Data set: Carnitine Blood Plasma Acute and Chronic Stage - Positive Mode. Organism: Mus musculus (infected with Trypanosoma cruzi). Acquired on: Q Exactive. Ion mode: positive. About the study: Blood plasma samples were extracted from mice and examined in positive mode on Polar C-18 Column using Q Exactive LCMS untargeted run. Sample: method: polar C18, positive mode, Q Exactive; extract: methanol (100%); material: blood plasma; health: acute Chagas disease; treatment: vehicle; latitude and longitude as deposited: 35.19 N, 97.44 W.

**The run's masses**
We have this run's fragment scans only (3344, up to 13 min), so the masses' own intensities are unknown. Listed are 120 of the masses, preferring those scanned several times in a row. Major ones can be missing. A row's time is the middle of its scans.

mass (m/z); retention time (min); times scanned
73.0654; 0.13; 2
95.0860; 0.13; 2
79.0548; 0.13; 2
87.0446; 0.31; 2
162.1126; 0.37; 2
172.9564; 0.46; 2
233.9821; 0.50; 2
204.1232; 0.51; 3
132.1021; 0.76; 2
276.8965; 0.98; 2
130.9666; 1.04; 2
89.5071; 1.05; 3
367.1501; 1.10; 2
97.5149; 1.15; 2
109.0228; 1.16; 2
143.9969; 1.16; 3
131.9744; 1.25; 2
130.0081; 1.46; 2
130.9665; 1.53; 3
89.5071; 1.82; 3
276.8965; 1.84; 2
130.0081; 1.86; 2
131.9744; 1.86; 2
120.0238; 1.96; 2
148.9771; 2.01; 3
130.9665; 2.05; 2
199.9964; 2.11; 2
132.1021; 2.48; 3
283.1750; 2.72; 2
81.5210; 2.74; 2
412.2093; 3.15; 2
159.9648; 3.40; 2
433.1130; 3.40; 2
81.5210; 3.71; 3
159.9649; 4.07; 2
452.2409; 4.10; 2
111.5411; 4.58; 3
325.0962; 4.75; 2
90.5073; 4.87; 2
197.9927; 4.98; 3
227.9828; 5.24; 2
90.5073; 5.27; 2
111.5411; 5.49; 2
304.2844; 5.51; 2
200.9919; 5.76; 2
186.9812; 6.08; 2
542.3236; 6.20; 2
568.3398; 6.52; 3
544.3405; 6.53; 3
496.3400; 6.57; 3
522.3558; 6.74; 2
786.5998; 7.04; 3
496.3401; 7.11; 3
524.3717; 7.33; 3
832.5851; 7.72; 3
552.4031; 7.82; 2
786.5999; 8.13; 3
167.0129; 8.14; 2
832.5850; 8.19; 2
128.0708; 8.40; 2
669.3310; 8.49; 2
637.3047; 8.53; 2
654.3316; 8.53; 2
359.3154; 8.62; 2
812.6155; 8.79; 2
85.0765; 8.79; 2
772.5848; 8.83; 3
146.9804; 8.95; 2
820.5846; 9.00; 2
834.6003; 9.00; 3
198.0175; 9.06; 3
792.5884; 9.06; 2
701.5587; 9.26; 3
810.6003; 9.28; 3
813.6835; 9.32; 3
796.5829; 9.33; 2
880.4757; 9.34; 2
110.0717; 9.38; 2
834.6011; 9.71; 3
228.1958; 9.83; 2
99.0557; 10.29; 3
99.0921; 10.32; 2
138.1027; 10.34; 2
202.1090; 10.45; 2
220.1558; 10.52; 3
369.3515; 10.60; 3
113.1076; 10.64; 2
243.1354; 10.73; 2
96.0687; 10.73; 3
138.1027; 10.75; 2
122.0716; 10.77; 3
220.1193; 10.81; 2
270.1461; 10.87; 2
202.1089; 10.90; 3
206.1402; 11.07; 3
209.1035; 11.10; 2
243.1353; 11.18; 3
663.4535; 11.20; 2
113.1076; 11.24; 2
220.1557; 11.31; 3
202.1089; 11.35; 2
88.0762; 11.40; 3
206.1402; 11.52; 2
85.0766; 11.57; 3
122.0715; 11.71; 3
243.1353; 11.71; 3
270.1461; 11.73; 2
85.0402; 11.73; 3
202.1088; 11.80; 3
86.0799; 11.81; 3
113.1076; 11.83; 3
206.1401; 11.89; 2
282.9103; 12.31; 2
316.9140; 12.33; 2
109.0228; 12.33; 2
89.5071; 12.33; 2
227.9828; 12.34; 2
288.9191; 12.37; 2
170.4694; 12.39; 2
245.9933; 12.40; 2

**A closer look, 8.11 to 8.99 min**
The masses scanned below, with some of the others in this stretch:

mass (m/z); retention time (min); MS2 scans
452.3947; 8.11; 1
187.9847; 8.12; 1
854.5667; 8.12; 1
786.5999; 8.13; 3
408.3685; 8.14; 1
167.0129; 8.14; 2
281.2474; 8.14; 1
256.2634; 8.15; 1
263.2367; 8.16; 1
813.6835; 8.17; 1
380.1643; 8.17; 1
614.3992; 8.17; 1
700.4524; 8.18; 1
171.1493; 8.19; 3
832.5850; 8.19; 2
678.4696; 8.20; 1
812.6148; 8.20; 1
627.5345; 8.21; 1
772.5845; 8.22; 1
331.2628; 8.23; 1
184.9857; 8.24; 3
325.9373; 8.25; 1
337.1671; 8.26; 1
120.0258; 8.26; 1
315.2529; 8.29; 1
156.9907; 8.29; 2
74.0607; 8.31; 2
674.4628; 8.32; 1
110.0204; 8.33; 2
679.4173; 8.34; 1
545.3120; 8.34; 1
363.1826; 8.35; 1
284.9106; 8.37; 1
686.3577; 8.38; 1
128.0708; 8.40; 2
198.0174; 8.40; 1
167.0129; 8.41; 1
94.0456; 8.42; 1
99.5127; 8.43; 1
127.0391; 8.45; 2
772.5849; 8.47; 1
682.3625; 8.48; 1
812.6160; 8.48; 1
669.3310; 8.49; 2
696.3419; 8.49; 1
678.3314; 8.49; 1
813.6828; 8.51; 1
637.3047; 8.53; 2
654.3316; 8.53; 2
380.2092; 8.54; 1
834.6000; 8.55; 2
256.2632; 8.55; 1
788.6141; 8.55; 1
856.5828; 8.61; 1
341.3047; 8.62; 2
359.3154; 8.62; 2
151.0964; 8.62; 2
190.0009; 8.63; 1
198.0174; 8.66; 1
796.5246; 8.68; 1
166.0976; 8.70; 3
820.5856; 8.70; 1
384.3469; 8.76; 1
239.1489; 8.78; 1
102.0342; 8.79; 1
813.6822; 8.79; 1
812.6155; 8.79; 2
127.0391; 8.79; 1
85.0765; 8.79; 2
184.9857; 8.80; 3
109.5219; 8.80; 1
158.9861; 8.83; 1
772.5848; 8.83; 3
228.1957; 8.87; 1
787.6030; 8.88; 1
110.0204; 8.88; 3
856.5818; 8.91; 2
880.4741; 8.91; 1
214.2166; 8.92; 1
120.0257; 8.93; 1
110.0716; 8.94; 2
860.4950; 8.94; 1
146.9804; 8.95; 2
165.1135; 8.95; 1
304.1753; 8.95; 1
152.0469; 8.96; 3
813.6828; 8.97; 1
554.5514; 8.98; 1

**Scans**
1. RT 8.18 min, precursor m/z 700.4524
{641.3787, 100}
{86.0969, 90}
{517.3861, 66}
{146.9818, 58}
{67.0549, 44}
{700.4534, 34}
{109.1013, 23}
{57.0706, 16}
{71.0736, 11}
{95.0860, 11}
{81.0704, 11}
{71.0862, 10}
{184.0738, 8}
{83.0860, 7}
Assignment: Likely the lipid PC 27:1;O (C35H68NO9P, [M+Na]+).
Peak formulas, by exact mass:
57.0706 = C4H9+
67.0549 = C5H7+
71.0862 = C5H11+
81.0704 = C6H9+
83.0860 = C6H11+
86.0969 = C5H12N+
95.0860 = C7H11+
109.1013 = C8H13+
146.9818 = C2H5NaO4P+
517.3861 = C30H54NaO5+
641.3787 = C32H59NaO9P+
700.4534 = precursor

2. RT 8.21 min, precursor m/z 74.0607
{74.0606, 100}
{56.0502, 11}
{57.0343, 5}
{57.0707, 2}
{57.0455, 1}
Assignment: Ion formula probably C3H8NO+.
Chance of each structure for C3H7NO [M+H]+:
2-aminoprop-2-en-1-ol, C=C(N)CO (15%)
N-Methylacetamide, CNC(C)=O (11%)
Propanamide, CCC(N)=O (9%)
3-aminoprop-2-en-1-ol, NC=CCO (8%)
Aminoacetone, CC(=O)CN (7%)
not listed (50%)
Peak formulas, by exact mass:
56.0502 = C3H6N+
57.0343 = C3H5O+
74.0606 = precursor

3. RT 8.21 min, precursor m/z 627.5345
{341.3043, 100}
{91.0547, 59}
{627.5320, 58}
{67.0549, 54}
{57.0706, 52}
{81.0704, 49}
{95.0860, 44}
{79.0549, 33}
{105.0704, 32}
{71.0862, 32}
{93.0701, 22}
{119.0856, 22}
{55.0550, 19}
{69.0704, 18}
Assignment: Fragments with one fitting formula: 119.0856 C9H11+, 105.0704 C8H9+, 95.0860 C7H11+, 93.0701 C7H9+, 91.0547 C7H7+, 81.0704 C6H9+, 79.0549 C6H7+, 71.0862 C5H11+, 69.0704 C5H9+, 67.0549 C5H7+, 57.0706 C4H9+, 55.0550 C4H7+. No formula scored well. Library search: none.

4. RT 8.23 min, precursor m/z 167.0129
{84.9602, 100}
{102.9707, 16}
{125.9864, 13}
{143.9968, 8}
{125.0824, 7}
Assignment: Likely inorganic or metal-containing ion.

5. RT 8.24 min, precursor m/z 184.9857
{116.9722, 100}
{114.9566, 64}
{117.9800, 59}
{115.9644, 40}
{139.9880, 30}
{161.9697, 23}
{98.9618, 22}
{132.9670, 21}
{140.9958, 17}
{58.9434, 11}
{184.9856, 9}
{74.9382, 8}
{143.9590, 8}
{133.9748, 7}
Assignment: Likely inorganic or metal-containing ion.

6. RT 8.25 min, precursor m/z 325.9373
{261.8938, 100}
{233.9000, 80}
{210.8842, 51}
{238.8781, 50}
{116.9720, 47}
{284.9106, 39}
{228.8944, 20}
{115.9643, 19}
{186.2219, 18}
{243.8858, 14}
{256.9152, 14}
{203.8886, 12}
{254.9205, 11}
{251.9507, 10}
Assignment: Likely inorganic or metal-containing ion.

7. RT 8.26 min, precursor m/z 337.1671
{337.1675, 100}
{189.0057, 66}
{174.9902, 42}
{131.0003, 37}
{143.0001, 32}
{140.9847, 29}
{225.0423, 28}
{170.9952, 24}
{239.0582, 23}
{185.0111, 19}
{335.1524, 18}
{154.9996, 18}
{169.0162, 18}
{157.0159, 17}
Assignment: Likely nickel adduct ion: NiC18H31O2+.

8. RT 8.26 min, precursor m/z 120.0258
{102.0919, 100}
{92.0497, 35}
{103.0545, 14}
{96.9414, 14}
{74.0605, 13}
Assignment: No formula scored well. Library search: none.

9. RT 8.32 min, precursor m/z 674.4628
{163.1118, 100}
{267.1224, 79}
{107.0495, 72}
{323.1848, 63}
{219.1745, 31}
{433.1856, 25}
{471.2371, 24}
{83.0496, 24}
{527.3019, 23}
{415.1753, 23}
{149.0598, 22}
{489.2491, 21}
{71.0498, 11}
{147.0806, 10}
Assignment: [M+NH4]+ of C39H60O8, probably CC(C)(C)c1cc(CCC(=O)OCC(CO)(CO)COC(=O)CCc2cc(C(C)(C)C)c(O)c(C(C)(C)C)c2)cc(C(C)(C)C)c1O.
Chance of each structure for C39H60O8 [M+NH4]+:
CC(C)(C)c1cc(CCC(=O)OCC(CO)(CO)COC(=O)CCc2cc(C(C)(C)C)c(O)c(C(C)(C)C)c2)cc(C(C)(C)C)c1O (76%)
not listed (24%)
Peak formulas, by exact mass:
71.0498 = C4H7O+
83.0496 = C5H7O+
107.0495 = C7H7O+ hydroxybenzyl
147.0806 = C10H11O+
149.0598 = C9H9O2+
163.1118 = C11H15O+
219.1745 = C15H23O+
267.1224 = C14H19O5+
323.1848 = C18H27O5+
433.1856 = C23H29O8+
489.2491 = C27H37O8+

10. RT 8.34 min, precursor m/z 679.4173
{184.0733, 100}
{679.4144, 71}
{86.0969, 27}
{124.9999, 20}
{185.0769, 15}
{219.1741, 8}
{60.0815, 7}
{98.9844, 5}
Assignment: Appears at about the same time as scan 9, and the two masses fit one molecule, C39H60O8, as [M+NH4]+ there and [M+Na]+ here. From this scan alone: Fragments with one fitting formula: 86.0969 C5H12N+, 60.0815 C3H10N+. No formula scored well. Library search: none.

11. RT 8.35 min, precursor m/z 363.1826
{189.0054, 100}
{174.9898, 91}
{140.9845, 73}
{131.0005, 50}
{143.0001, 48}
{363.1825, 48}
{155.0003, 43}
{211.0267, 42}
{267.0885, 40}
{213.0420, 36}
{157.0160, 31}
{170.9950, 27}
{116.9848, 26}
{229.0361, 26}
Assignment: Likely metal adduct ion.

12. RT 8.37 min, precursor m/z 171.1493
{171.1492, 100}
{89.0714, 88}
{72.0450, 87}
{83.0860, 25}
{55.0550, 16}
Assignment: Likely formula C9H18N2O ([M+H]+, ion C9H19N2O+).
Chance of each structure for C9H18N2O [M+H]+:
3-Cyclohexyl-1,1-dimethylurea, CN(C)C(=O)NC1CCCCC1 (28%)
not listed (72%)
Peak formulas, by exact mass:
55.0550 = C4H7+
72.0450 = C3H6NO+
83.0860 = C6H11+
89.0714 = C3H9N2O+
171.1492 = precursor

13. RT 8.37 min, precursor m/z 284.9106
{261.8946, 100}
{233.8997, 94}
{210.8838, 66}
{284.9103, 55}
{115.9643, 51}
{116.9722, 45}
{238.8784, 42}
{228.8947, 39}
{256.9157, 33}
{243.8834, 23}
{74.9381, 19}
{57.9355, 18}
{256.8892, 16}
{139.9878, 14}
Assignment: Likely inorganic or metal-containing ion.

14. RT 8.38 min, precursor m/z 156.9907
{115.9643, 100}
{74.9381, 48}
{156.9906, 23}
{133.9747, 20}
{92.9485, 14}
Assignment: Likely inorganic or metal-containing ion.

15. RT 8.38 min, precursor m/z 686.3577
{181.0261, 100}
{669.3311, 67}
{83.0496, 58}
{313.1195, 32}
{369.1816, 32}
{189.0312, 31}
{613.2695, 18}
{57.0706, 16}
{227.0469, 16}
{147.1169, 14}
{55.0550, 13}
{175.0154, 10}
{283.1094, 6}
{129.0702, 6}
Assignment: Ion formula probably C34H58NO9P2+.
Chance of each structure for C34H54O9P2 [M+NH4]+:
COP(=O)(OCC1(CO)COP(=O)(Oc2ccc(C(C)(C)C)cc2C(C)(C)C)OC1)Oc1ccc(C(C)(C)C)cc1C(C)(C)C (in silico) (11%)
not listed (89%)
Peak formulas, by exact mass:
55.0550 = C4H7+
57.0706 = C4H9+
83.0496 = C5H7O+
129.0702 = C10H9+
147.1169 = C11H15+
175.0154 = C6H8O4P+
181.0261 = C5H10O5P+
189.0312 = C7H10O4P+
227.0469 = C10H12O4P+
283.1094 = C14H20O4P+
313.1195 = C15H22O5P+
613.2695 = C30H47O9P2+
669.3311 = C34H55O9P2+

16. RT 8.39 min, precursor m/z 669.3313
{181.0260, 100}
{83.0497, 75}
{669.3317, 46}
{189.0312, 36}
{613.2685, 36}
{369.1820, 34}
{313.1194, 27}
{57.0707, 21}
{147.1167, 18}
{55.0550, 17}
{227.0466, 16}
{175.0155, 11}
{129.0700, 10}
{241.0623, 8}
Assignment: Likely formula C34H54O9P2 ([M+H]+, ion C34H55O9P2+).
Chance of each structure for C34H54O9P2 [M+H]+:
COP(=O)(OCC1(CO)COP(=O)(Oc2ccc(C(C)(C)C)cc2C(C)(C)C)OC1)Oc1ccc(C(C)(C)C)cc1C(C)(C)C (in silico) (19%)
not listed (81%)
Peak formulas, by exact mass:
55.0550 = C4H7+
57.0707 = C4H9+
83.0497 = C5H7O+
129.0700 = C10H9+
147.1167 = C11H15+
175.0155 = C6H8O4P+
181.0260 = C5H10O5P+
189.0312 = C7H10O4P+
227.0466 = C10H12O4P+
241.0623 = C11H14O4P+
313.1194 = C15H22O5P+
369.1820 = C19H30O5P+
613.2685 = C30H47O9P2+
669.3317 = precursor

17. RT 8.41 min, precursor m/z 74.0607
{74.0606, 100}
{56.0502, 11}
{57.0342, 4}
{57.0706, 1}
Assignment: Ion formula probably C3H8NO+.
Chance of each structure for C3H7NO [M+H]+:
2-aminoprop-2-en-1-ol, C=C(N)CO (15%)
N-Methylacetamide, CNC(C)=O (11%)
Propanamide, CCC(N)=O (9%)
3-aminoprop-2-en-1-ol, NC=CCO (8%)
Aminoacetone, CC(=O)CN (7%)
not listed (50%)
Peak formulas, by exact mass:
56.0502 = C3H6N+
57.0342 = C3H5O+
74.0606 = precursor

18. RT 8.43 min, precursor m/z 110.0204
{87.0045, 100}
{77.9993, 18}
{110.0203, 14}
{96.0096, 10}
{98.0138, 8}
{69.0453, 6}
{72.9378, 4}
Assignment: Likely inorganic or metal-containing ion. This scan alone may not settle the call.

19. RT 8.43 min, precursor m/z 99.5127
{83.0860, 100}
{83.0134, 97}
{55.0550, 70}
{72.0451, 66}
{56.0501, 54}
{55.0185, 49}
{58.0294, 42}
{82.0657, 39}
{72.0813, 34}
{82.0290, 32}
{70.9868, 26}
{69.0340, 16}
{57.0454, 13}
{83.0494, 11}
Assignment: No formula scored well. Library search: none.

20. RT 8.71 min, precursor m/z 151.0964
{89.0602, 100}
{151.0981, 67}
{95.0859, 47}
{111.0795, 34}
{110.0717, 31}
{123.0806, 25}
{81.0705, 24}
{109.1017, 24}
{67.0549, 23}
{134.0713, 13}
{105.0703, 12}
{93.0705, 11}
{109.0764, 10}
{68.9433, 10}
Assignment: Losses from the precursor: NH3 to 134.0713. Fragments with one fitting formula: 134.0713 C7H8N3+, 110.0717 C5H8N3+, 109.0764 C6H9N2+, 89.0602 C4H9O2+. No formula scored well. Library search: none.

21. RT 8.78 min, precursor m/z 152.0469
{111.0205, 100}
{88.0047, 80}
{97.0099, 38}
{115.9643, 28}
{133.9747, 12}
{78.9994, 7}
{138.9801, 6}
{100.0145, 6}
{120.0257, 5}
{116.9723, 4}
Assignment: Ion formula probably C6H11KNO+. Another ion of the same compound would help confirm this. Some main peaks are unassigned, so the spectrum may be mixed.

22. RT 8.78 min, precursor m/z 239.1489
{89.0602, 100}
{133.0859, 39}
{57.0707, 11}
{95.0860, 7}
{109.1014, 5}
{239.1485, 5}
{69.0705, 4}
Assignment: [M+H]+ of C10H22O6, probably pentaethylene glycol, OCCOCCOCCOCCOCCO.
Chance of each structure for C10H22O6 [M+H]+:
pentaethylene glycol, OCCOCCOCCOCCOCCO (88%)
not listed (12%)
Peak formulas, by exact mass:
57.0707 = C4H9+
69.0705 = C5H9+
89.0602 = C4H9O2+
95.0860 = C7H11+
109.1014 = C8H13+
133.0859 = C6H13O3+
239.1485 = precursor

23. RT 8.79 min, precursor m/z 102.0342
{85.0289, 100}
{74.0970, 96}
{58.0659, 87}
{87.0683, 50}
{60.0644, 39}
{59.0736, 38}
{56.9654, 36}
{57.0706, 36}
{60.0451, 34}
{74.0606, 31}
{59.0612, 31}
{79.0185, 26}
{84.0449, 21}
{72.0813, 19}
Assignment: No formula scored well. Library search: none.

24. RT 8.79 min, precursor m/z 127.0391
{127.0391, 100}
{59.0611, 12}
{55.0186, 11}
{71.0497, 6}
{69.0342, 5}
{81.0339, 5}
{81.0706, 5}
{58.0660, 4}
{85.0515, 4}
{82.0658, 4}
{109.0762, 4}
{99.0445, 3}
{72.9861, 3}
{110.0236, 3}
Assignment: Composition C6H7O3+; not identified further.

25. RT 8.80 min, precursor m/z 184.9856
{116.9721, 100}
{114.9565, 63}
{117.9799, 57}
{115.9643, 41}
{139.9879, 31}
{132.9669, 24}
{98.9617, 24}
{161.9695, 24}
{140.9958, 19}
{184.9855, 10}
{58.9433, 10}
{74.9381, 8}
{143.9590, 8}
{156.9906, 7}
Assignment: Likely inorganic or metal-containing ion.

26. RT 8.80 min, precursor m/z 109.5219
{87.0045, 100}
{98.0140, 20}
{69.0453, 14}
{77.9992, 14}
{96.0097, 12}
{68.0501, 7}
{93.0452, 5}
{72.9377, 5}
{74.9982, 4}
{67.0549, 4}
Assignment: No formula scored well. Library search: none.

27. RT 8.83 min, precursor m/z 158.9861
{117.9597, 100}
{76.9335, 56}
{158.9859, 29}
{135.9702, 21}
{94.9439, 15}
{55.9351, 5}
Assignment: Likely inorganic or metal-containing ion.

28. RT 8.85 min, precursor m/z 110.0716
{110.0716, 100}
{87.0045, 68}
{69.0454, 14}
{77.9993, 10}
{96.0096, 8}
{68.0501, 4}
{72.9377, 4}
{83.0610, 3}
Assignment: Likely formula C5H7N3 ([M+H]+, ion C5H8N3+).

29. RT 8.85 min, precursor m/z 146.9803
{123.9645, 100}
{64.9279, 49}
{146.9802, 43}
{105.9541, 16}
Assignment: Likely inorganic or metal-containing ion.

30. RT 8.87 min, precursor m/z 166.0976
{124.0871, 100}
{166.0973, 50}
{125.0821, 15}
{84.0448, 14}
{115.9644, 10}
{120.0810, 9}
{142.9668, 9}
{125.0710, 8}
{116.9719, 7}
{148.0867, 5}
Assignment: Likely formula C8H11N3O ([M+H]+, ion C8H12N3O+).
Chance of each structure for C8H11N3O [M+H]+:
N-(2,5-dimethylpyrimidin-4-yl)acetamide, CC(=O)Nc1nc(C)ncc1C (in silico) (9%)
CC(=O)Nc1cnc(C)nc1C (in silico) (4%)
CC(=O)Nc1nc(C)cnc1C (in silico) (4%)
not listed (83%)
Peak formulas, by exact mass:
84.0448 = C4H6NO+
124.0871 = C6H10N3+
125.0710 = C6H9N2O+
148.0867 = C8H10N3+
166.0973 = precursor

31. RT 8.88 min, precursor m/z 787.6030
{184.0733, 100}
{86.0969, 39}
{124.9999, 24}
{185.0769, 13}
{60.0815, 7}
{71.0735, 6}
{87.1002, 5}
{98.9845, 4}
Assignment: Ion formula probably C44H85NO8P+. What was isolated is the M+1 isotope of that ion.

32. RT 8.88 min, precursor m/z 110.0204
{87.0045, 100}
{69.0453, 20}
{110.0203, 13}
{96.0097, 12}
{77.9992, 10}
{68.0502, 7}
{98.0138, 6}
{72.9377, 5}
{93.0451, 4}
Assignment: No formula scored well. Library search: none.

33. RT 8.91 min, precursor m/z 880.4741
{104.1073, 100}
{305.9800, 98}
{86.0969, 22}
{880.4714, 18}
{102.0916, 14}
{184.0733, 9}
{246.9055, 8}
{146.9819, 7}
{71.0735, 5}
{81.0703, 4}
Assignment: Fragments with one fitting formula: 104.1073 C5H14NO+, 102.0916 C5H12NO+, 86.0969 C5H12N+. No formula scored well. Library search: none.

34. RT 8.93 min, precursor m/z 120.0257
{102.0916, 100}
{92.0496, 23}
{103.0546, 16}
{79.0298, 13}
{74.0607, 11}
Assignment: No formula scored well. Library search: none.

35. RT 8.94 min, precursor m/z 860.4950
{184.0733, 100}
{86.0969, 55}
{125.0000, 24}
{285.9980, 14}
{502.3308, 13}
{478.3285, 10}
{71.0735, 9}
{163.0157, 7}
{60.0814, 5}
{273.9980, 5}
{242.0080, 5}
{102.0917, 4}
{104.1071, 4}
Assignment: Fragments with one fitting formula: 86.0969 C5H12N+, 60.0814 C3H10N+. No formula scored well. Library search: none.

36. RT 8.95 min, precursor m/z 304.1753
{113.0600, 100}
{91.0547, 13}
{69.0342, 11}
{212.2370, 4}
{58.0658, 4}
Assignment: [M+NH4]+ of C14H22O6, probably C=C(C)C(=O)OCCOCCOCCOC(=O)C(=C)C.
Chance of each structure for C14H22O6 [M+NH4]+:
C=C(C)C(=O)OCCOCCOCCOC(=O)C(=C)C (75%)
not listed (25%)
Peak formulas, by exact mass:
69.0342 = C4H5O+
91.0547 = C7H7+
113.0600 = C6H9O2+

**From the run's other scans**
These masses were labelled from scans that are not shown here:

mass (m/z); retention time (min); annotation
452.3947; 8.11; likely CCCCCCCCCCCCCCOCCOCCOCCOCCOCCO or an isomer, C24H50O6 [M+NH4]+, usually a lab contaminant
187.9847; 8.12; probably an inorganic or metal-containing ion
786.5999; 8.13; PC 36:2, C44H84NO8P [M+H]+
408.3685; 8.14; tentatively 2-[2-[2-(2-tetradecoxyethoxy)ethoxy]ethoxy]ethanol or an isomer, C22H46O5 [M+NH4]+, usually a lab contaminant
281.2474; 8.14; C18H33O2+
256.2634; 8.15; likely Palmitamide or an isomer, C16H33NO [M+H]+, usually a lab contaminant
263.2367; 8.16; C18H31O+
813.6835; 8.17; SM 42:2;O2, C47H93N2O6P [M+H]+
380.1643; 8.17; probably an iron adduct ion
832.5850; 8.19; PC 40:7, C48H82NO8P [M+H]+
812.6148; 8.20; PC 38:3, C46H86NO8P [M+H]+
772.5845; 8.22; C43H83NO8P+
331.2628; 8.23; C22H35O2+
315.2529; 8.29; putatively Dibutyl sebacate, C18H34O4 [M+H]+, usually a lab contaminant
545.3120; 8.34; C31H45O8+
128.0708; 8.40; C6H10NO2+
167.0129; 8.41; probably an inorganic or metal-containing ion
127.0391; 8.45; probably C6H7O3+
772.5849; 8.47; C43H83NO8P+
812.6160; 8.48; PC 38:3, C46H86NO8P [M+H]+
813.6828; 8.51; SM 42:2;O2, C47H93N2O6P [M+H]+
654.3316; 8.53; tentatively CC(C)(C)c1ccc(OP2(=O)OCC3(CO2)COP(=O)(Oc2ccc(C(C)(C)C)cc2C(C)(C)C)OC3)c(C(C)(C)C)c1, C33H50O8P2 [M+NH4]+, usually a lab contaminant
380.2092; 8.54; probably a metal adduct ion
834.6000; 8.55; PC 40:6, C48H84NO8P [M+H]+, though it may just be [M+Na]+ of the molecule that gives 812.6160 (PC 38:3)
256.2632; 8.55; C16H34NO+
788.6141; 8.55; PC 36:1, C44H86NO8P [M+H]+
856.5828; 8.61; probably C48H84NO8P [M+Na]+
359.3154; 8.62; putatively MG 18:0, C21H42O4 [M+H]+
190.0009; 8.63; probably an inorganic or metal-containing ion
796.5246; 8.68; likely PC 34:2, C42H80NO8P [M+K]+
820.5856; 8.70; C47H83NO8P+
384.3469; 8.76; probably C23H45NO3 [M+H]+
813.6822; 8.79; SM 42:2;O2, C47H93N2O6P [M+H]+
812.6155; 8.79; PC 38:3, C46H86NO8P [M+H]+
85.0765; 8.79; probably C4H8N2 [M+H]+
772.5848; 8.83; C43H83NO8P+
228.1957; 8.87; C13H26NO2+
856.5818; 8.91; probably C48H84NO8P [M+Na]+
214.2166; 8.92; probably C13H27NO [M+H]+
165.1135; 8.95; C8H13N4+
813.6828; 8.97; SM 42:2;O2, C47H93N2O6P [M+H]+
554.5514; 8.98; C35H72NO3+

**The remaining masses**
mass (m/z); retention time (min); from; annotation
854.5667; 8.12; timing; probably [M+Na]+ of the molecule that gives 832.5850 (PC 40:7)
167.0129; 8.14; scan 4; probably an inorganic or metal-containing ion
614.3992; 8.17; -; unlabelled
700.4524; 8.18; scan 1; likely PC 27:1;O, C35H68NO9P [M+Na]+
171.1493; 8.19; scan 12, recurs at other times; probably C9H18N2O [M+H]+ (perhaps background, or a peak's tail)
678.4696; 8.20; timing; probably [M+H]+ of the molecule that gives 700.4524 (likely PC 27:1;O)
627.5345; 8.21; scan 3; unlabelled
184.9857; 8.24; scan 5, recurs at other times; probably an inorganic or metal-containing ion (perhaps background, or a peak's tail)
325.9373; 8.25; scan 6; probably an inorganic or metal-containing ion
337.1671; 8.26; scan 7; probably a nickel adduct ion
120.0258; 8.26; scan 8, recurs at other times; unlabelled (perhaps background, or a peak's tail)
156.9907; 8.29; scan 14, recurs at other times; probably an inorganic or metal-containing ion (perhaps background, or a peak's tail)
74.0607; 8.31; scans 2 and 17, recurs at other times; tentatively C3H8NO+ (perhaps background, or a peak's tail)
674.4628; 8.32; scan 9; likely CC(C)(C)c1cc(CCC(=O)OCC(CO)(CO)COC(=O)CCc2cc(C(C)(C)C)c(O)c(C(C)(C)C)c2)cc(C(C)(C)C)c1O, C39H60O8 [M+NH4]+, usually a lab contaminant
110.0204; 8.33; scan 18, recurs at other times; probably an inorganic or metal-containing ion (perhaps background, or a peak's tail)
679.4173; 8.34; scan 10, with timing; probably [M+Na]+ of the molecule that gives 674.4628 (C39H60O8), usually a lab contaminant
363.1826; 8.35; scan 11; probably a metal adduct ion
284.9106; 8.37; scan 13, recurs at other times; probably an inorganic or metal-containing ion (perhaps background, or a peak's tail)
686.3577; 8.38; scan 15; tentatively C34H58NO9P2+
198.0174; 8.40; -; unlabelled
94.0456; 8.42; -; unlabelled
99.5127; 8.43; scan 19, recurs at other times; unlabelled (perhaps background, or a peak's tail)
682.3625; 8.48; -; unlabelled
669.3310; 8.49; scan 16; probably C34H54O9P2 [M+H]+
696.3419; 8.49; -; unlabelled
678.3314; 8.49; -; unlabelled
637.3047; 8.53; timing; probably [M+H]+ of the molecule that gives 654.3316 (C33H50O8P2), usually a lab contaminant
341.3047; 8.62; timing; probably [M+H-H2O]+ of the molecule that gives 359.3154 (putatively MG 18:0)
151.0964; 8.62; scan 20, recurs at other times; unlabelled (perhaps background, or a peak's tail)
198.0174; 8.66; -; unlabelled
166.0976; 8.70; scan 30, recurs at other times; probably C8H11N3O [M+H]+ (perhaps background, or a peak's tail)
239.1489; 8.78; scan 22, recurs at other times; likely pentaethylene glycol, C10H22O6 [M+H]+, usually a lab contaminant (perhaps background, or a peak's tail)
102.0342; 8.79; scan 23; unlabelled
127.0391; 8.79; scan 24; probably C6H7O3+
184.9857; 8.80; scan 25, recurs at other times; probably an inorganic or metal-containing ion (perhaps background, or a peak's tail)
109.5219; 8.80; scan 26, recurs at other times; unlabelled (perhaps background, or a peak's tail)
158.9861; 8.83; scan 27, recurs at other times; probably an inorganic or metal-containing ion (perhaps background, or a peak's tail)
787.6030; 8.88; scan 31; perhaps an isotope peak of C44H85NO8P+
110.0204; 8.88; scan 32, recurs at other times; unlabelled (perhaps background, or a peak's tail)
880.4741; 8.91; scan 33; unlabelled
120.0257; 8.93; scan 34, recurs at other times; unlabelled (perhaps background, or a peak's tail)
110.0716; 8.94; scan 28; probably C5H7N3 [M+H]+
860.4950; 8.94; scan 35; unlabelled
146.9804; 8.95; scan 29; probably an inorganic or metal-containing ion
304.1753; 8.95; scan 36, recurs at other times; likely C=C(C)C(=O)OCCOCCOCCOC(=O)C(=C)C, C14H22O6 [M+NH4]+, usually a lab contaminant (perhaps background, or a peak's tail)
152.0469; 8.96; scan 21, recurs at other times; tentatively C6H11KNO+ (the spectrum may be mixed) (perhaps background, or a peak's tail)

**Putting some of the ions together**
- At 8.18 min, 2 masses probably come from one molecule, likely PC 27:1;O (C35H68NO9P): 700.4524 [M+Na]+ and 678.4696 [M+H]+.
- At 8.19 min, 2 masses probably come from one molecule, PC 40:7 (C48H82NO8P): 832.5850 [M+H]+ and 854.5667 [M+Na]+.
- At 8.32 min, 2 masses probably come from one molecule, likely CC(C)(C)c1cc(CCC(=O)OCC(CO)(CO)COC(=O)CCc2cc(C(C)(C)C)c(O)c(C(C)(C)C)c2)cc(C(C)(C)C)c1O (C39H60O8), usually a lab contaminant: 674.4628 [M+NH4]+ and 679.4173 [M+Na]+.
- At 8.53 min, 2 masses probably come from one molecule, tentatively CC(C)(C)c1ccc(OP2(=O)OCC3(CO2)COP(=O)(Oc2ccc(C(C)(C)C)cc2C(C)(C)C)OC3)c(C(C)(C)C)c1 (C33H50O8P2), usually a lab contaminant: 654.3316 [M+NH4]+ and 637.3047 [M+H]+.
- At 8.62 min, 2 masses probably come from one molecule, putatively MG 18:0 (C21H42O4): 359.3154 [M+H]+ and 341.3047 [M+H-H2O]+.